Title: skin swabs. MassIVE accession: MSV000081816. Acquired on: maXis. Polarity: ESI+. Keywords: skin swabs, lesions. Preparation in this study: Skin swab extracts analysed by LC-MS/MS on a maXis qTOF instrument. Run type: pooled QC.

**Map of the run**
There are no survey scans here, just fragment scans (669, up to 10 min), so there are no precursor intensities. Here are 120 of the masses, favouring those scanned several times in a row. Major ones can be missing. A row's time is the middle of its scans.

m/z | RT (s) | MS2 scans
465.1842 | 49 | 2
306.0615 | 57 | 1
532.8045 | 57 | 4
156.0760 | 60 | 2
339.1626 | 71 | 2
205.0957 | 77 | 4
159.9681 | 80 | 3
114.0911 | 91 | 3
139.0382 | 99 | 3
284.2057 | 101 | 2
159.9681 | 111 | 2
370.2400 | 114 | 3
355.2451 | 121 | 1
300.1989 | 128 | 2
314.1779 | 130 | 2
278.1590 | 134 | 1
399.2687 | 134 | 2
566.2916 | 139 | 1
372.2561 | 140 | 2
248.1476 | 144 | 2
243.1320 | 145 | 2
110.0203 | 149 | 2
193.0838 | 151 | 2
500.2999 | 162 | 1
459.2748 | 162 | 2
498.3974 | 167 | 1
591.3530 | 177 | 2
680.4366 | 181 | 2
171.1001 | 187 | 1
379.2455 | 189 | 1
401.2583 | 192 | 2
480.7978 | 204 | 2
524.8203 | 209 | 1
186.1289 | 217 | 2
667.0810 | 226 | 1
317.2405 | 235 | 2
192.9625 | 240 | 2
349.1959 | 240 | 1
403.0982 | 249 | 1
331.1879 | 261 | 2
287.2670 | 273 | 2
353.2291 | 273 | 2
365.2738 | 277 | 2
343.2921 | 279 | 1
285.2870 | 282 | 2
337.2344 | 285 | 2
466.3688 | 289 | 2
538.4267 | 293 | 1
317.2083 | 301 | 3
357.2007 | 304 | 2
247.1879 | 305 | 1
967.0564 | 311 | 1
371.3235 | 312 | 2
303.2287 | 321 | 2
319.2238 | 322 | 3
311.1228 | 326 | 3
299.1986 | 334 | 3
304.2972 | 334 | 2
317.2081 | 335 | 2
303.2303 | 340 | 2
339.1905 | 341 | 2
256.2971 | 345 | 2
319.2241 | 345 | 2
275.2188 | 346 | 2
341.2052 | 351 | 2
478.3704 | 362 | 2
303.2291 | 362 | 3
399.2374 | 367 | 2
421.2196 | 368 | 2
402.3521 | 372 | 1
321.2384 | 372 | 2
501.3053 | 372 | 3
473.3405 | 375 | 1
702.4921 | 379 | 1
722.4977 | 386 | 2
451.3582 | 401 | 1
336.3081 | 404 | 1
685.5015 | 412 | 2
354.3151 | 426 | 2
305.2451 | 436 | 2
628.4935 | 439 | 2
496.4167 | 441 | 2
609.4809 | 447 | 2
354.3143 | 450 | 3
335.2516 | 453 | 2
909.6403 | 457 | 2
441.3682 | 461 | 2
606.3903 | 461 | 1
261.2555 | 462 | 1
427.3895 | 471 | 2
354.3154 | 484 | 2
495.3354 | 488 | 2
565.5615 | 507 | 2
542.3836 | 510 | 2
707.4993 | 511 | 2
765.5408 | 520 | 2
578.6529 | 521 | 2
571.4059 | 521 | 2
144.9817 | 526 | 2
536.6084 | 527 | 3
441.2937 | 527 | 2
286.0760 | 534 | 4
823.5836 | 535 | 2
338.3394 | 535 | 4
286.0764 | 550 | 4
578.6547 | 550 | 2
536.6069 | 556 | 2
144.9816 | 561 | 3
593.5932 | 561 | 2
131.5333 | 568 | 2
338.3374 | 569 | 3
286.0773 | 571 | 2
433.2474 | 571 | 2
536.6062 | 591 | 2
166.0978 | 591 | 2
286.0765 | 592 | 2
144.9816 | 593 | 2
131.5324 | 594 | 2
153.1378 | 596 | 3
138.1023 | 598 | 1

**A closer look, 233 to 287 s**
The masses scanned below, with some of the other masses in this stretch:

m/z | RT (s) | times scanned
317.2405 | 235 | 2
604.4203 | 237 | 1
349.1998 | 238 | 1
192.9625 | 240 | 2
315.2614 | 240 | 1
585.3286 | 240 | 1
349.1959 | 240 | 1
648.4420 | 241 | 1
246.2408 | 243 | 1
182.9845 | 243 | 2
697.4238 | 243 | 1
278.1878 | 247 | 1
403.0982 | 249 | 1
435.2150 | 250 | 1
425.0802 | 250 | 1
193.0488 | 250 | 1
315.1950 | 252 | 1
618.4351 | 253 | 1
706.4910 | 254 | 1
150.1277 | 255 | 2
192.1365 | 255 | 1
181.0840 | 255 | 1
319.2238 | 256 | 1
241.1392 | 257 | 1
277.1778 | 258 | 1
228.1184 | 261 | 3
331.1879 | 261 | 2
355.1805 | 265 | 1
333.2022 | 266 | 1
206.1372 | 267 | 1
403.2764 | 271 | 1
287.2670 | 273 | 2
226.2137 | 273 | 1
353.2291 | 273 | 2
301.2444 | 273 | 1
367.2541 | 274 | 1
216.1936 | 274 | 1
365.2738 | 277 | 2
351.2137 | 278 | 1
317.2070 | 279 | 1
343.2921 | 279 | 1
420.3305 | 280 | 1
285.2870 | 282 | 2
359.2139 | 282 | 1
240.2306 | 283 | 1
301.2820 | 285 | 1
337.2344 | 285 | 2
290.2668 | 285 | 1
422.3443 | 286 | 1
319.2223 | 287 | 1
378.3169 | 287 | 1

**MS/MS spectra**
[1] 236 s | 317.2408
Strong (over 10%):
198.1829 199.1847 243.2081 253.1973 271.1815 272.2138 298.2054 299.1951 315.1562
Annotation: Best ion formula, uncertain: C16H33N2O4+. This scan alone may not settle the call. Some main peaks are unassigned, so the spectrum may be mixed.

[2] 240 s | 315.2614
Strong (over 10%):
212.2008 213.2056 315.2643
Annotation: [M+H]+ of C17H34N2O3; best candidate, uncertain: 2-[3-(decanoylamino)propyl-dimethylazaniumyl]acetate, CCCCCCCCCC(=O)NCCC[N+](C)(C)CC(=O)[O-]. (p = 0.54).
Peak assignments: 315.2643: precursor | 212.2008: C13H26NO+
Structure candidates for C17H34N2O3 [M+H]+, most likely first: 2-[3-(decanoylamino)propyl-dimethylazaniumyl]acetate, CCCCCCCCCC(=O)NCCC[N+](C)(C)CC(=O)[O-] 0.54 | none of these 0.46

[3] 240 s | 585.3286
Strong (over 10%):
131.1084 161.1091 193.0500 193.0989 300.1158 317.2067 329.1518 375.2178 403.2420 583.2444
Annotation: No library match. Formula: undetermined. By mass alone: 131.1084 C7H15O2+.

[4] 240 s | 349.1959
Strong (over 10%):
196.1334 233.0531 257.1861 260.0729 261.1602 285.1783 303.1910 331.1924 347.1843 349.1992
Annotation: Best ion formula, uncertain: C18H30NaO5+. This ion alone may not settle the call. Some main peaks are unassigned, so the spectrum may be mixed.

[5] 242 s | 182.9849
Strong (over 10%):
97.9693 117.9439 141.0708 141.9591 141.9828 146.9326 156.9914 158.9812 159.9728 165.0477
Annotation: Reads as inorganic or metal-containing ion. This scan alone may not settle the call. (p = 0.78)

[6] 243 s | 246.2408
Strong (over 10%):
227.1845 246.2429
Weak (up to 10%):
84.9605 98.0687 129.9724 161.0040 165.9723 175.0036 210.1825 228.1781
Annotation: Composition C14H32NO2+; not identified further. This scan alone may not settle the call.

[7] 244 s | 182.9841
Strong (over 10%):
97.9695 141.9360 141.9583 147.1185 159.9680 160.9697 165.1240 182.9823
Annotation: Reads as inorganic or metal-containing ion. This scan alone may not settle the call. (p = 0.78)

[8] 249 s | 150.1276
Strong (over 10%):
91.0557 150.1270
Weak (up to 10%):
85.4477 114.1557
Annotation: Composition C10H16N+; not identified further. (p = 0.97). Class: Benzene and substituted derivatives. This scan alone may not settle the call.
Peak assignments: 150.1270: precursor | 91.0557: C7H7+

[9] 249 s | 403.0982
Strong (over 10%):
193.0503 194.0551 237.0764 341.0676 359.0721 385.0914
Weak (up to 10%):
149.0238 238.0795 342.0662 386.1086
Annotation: [M+H]+ of C20H18O9; best candidate, uncertain: O=C(O)c1ccc(C(=O)OCCOC(=O)c2ccc(C(=O)OCCO)cc2)cc1. (p = 0.56).
Peak assignments: 385.0914: C20H17O8+ | 359.0721: C18H15O8+ | 341.0676: C18H13O7+ | 237.0764: C12H13O5+ | 193.0503: C10H9O4+ | 149.0238: C8H5O3+
Structure candidates for C20H18O9 [M+H]+, most likely first: O=C(O)c1ccc(C(=O)OCCOC(=O)c2ccc(C(=O)OCCO)cc2)cc1 0.56 | O=C(O)c1ccc(C(=O)OCCOCCOC(=O)c2ccc(C(=O)O)cc2)cc1 0.03 | none of these 0.41

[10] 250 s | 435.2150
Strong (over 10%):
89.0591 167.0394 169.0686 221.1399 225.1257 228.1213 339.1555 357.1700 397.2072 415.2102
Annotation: Composition C24H32FO6+; not identified further. This scan alone may not settle the call. Some main peaks are unassigned, so the spectrum may be mixed.

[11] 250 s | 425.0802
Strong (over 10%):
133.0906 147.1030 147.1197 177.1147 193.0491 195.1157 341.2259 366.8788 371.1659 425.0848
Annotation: Comes out with scan 9, and together they fit one molecule, C20H18O9, as [M+H]+ there and [M+Na]+ here. That would make the ion C20H18NaO9+.

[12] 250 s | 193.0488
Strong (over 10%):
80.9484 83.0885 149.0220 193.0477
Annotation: Composition C10H9O4+; not identified further. This scan alone may not settle the call.

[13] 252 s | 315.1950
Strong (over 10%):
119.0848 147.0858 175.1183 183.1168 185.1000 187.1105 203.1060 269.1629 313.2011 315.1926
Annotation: Best ion formula, uncertain: C20H27O3+.

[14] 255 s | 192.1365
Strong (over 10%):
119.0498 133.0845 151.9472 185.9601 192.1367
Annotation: Best ion formula, uncertain: C12H18NO+.

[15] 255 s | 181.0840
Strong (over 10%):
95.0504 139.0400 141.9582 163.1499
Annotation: [M+H]+ of C10H12O3; best candidate, uncertain: Propylparaben, CCCOC(=O)c1ccc(O)cc1. (p = 0.68). Class: Benzene and substituted derivatives.
Peak assignments: 139.0400: C7H7O3+ | 95.0504: C6H7O+
Structure candidates for C10H12O3 [M+H]+, most likely first: Propylparaben, CCCOC(=O)c1ccc(O)cc1 0.68 | Isopropylparaben, CC(C)OC(=O)c1ccc(O)cc1 0.20 | none of these 0.12

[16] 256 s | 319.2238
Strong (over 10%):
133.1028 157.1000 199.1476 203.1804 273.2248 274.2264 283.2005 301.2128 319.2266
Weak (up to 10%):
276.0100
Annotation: Composition C20H31O3+; not identified further. This scan alone may not settle the call.

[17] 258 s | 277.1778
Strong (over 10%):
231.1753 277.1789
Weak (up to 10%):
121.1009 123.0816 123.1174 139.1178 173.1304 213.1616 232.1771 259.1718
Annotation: Composition C17H25O3+; not identified further. This scan alone may not settle the call. (p = 0.92).
Peak assignments: 277.1789: precursor | 259.1718: C17H23O2+ | 231.1753: C16H23O+ | 213.1616: C16H21+ | 173.1304: C13H17+ | 123.1174: C9H15+ | 123.0816: C8H11O+ | 121.1009: C9H13+

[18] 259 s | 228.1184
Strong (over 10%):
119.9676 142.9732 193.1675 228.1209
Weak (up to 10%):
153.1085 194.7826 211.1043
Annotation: Composition C9H19NNaO4+; not identified further. This ion alone may not settle the call.

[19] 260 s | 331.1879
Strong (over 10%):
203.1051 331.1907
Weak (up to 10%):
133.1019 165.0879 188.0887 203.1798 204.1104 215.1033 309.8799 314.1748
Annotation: Composition C20H27O4+; not identified further. This scan alone may not settle the call.

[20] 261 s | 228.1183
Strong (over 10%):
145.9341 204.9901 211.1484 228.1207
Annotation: Best ion formula, uncertain: C9H19NNaO4+. This ion alone may not settle the call.

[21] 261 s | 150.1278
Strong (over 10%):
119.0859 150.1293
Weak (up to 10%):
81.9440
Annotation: Composition C10H16N+; not identified further. (p = 0.98). Class: Benzene and substituted derivatives. This scan alone may not settle the call.
Peak assignments: 150.1293: precursor | 119.0859: C9H11+

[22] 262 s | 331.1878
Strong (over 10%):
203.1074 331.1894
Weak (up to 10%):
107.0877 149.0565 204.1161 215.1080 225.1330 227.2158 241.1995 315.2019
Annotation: Composition C20H27O4+; not identified further. This scan alone may not settle the call.

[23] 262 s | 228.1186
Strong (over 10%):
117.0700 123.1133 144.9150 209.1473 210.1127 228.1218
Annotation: Composition C9H19NNaO4+; not identified further. This ion alone may not settle the call.

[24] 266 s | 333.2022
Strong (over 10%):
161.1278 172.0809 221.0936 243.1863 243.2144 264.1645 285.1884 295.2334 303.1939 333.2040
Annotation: Best ion formula, uncertain: C20H29O4+. This scan alone may not settle the call.

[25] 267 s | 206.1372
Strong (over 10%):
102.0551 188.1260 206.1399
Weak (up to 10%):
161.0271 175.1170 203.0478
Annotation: Ion C9H20NO4+, likely [M+H]+ of C9H19NO4; structure open. (p = 0.77).
Peak assignments: 206.1399: precursor | 188.1260: C9H18NO3+ | 102.0551: C4H8NO2+
Structure candidates for C9H19NO4 [M+H]+, most likely first: Dexpanthenol, CC(C)(CO)C(O)C(=O)NCCCO 0.34 | none of these 0.66

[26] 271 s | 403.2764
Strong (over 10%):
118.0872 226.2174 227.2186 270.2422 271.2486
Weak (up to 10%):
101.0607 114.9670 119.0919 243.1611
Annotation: Best ion formula, uncertain: C20H39N2O6+. (p = 0.67).
Peak assignments: 270.2422: C16H32NO2+ | 243.1611: C13H23O4+ | 226.2174: C14H28NO+ | 118.0872: C5H12NO2+ | 101.0607: C5H9O2+
Structure candidates for C20H38N2O6 [M+H]+, most likely first: CCCCCCCCCCCC(=O)N(CCO)CCN(CC(=O)O)CC(=O)O 0.28 | CCCCCCCCCCCC(=O)NCCN(CCOCC(=O)O)CC(=O)O 0.10 | none of these 0.62

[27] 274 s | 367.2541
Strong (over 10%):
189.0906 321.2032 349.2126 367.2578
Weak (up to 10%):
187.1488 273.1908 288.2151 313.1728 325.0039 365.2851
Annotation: Best ion formula, uncertain: C18H36N2NaO4+. This ion alone may not settle the call.

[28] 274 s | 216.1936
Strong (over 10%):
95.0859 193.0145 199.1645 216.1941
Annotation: Composition C12H26NO2+; not identified further. This scan alone may not settle the call.

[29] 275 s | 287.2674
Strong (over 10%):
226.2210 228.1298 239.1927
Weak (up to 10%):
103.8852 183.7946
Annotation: Composition C16H35N2O2+; not identified further. This scan alone may not settle the call. Some main peaks are unassigned, so the spectrum may be mixed.

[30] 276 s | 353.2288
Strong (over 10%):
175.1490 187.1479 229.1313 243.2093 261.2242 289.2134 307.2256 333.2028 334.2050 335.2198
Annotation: Best ion formula, uncertain: C20H33O5+.

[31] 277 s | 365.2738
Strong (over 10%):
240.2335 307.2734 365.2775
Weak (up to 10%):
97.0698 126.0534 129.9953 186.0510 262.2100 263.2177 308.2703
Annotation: Tentatively Lauramidopropyl betaine, CCCCCCCCCCCC(=O)NCCC[N+](C)(C)CC(=O)[O-] or a related isomer (C19H38N2O3, [M+Na]+). (p = 0.56).
Peak assignments: 365.2775: precursor | 240.2335: C15H30NO+

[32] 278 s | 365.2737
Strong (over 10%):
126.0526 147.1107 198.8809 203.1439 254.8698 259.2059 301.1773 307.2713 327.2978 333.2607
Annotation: Best ion formula, uncertain: C19H38N2NaO3+. This scan alone may not settle the call.

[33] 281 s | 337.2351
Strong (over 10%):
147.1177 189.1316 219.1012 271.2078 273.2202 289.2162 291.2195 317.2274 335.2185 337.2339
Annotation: Best ion formula, uncertain: C20H33O4+. (p = 0.55).
Peak assignments: 337.2339: precursor | 289.2162: C19H29O2+ | 273.2202: C19H29O+ | 271.2078: C19H27O+ | 147.1177: C11H15+

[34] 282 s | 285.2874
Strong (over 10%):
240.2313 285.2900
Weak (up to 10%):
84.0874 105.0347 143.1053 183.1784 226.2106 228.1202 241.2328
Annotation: Ion C17H37N2O+, likely [M+H]+ of C17H36N2O; structure open. This scan alone may not settle the call. (p = 0.87).
Peak assignments: 285.2900: precursor | 240.2313: C15H30NO+
Structure candidates for C17H36N2O [M+H]+, most likely first: N-[3-(Dimethylamino)propyl]dodecanamide, CCCCCCCCCCCC(=O)NCCCN(C)C 0.11 | N-[2-(dimethylamino)ethyl]tridecanamide, CCCCCCCCCCCCC(=O)NCCN(C)C 0.03 | none of these 0.86

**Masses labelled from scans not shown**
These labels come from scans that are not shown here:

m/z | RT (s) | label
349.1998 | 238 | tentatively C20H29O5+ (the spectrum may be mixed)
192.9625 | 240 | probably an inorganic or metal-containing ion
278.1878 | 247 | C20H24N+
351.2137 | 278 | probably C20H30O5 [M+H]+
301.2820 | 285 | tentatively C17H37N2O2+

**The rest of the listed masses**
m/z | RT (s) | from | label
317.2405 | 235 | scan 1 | tentatively C16H33N2O4+ (the spectrum may be mixed)
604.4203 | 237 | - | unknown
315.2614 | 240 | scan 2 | tentatively 2-[3-(decanoylamino)propyl-dimethylazaniumyl]acetate, C17H34N2O3 [M+H]+, usually a lab contaminant
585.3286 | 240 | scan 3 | unknown
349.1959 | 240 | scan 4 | tentatively C18H30NaO5+ (the spectrum may be mixed)
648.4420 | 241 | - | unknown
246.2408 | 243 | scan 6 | probably C14H32NO2+
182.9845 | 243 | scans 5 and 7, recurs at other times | probably an inorganic or metal-containing ion (perhaps background, or a peak's tail)
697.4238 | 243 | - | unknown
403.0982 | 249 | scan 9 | tentatively O=C(O)c1ccc(C(=O)OCCOC(=O)c2ccc(C(=O)OCCO)cc2)cc1, C20H18O9 [M+H]+, usually a lab contaminant
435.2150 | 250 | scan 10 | probably C24H32FO6+ (the spectrum may be mixed)
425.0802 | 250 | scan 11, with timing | probably [M+Na]+ of the molecule that gives 403.0982 (C20H18O9), usually a lab contaminant
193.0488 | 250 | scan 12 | probably C10H9O4+
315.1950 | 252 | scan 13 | tentatively C20H27O3+
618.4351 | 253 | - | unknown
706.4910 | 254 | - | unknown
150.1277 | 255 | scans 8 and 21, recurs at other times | probably C10H16N+ (perhaps background, or a peak's tail)
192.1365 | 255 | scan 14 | tentatively C12H18NO+
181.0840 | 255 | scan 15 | tentatively Propylparaben, C10H12O3 [M+H]+
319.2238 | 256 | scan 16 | probably C20H31O3+
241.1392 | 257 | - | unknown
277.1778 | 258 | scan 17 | probably C17H25O3+
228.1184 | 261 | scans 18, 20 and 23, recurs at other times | probably C9H19NNaO4+ (perhaps background, or a peak's tail)
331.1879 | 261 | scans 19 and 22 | probably C20H27O4+
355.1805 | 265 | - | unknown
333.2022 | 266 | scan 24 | tentatively C20H29O4+
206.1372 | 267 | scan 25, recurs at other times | probably C9H19NO4 [M+H]+ (perhaps background, or a peak's tail)
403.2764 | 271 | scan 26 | tentatively C20H39N2O6+
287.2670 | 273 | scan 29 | probably C16H35N2O2+ (the spectrum may be mixed)
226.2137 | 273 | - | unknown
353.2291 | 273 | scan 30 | tentatively C20H33O5+
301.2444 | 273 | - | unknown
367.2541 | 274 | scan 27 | tentatively C18H36N2NaO4+
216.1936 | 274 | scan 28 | probably C12H26NO2+
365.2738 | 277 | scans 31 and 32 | tentatively Lauramidopropyl betaine or an isomer, C19H38N2O3 [M+Na]+, usually a lab contaminant
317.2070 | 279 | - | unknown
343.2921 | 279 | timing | probably [M+H]+ of the molecule that gives 365.2738 (tentatively Lauramidopropyl betaine or an isomer), usually a lab contaminant
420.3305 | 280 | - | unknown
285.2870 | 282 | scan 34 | probably C17H36N2O [M+H]+
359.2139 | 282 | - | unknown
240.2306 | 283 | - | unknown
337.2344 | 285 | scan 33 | tentatively C20H33O4+
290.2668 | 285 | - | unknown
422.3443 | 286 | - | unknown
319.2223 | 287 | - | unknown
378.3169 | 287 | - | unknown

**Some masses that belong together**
- At 249 s, 2 masses probably come from one molecule, tentatively O=C(O)c1ccc(C(=O)OCCOC(=O)c2ccc(C(=O)OCCO)cc2)cc1 (C20H18O9), usually a lab contaminant: 403.0982 [M+H]+ and 425.0802 [M+Na]+.
- At 277 s, 2 masses probably come from one molecule, tentatively Lauramidopropyl betaine or an isomer (C19H38N2O3), usually a lab contaminant: 365.2738 [M+Na]+ and 343.2921 [M+H]+.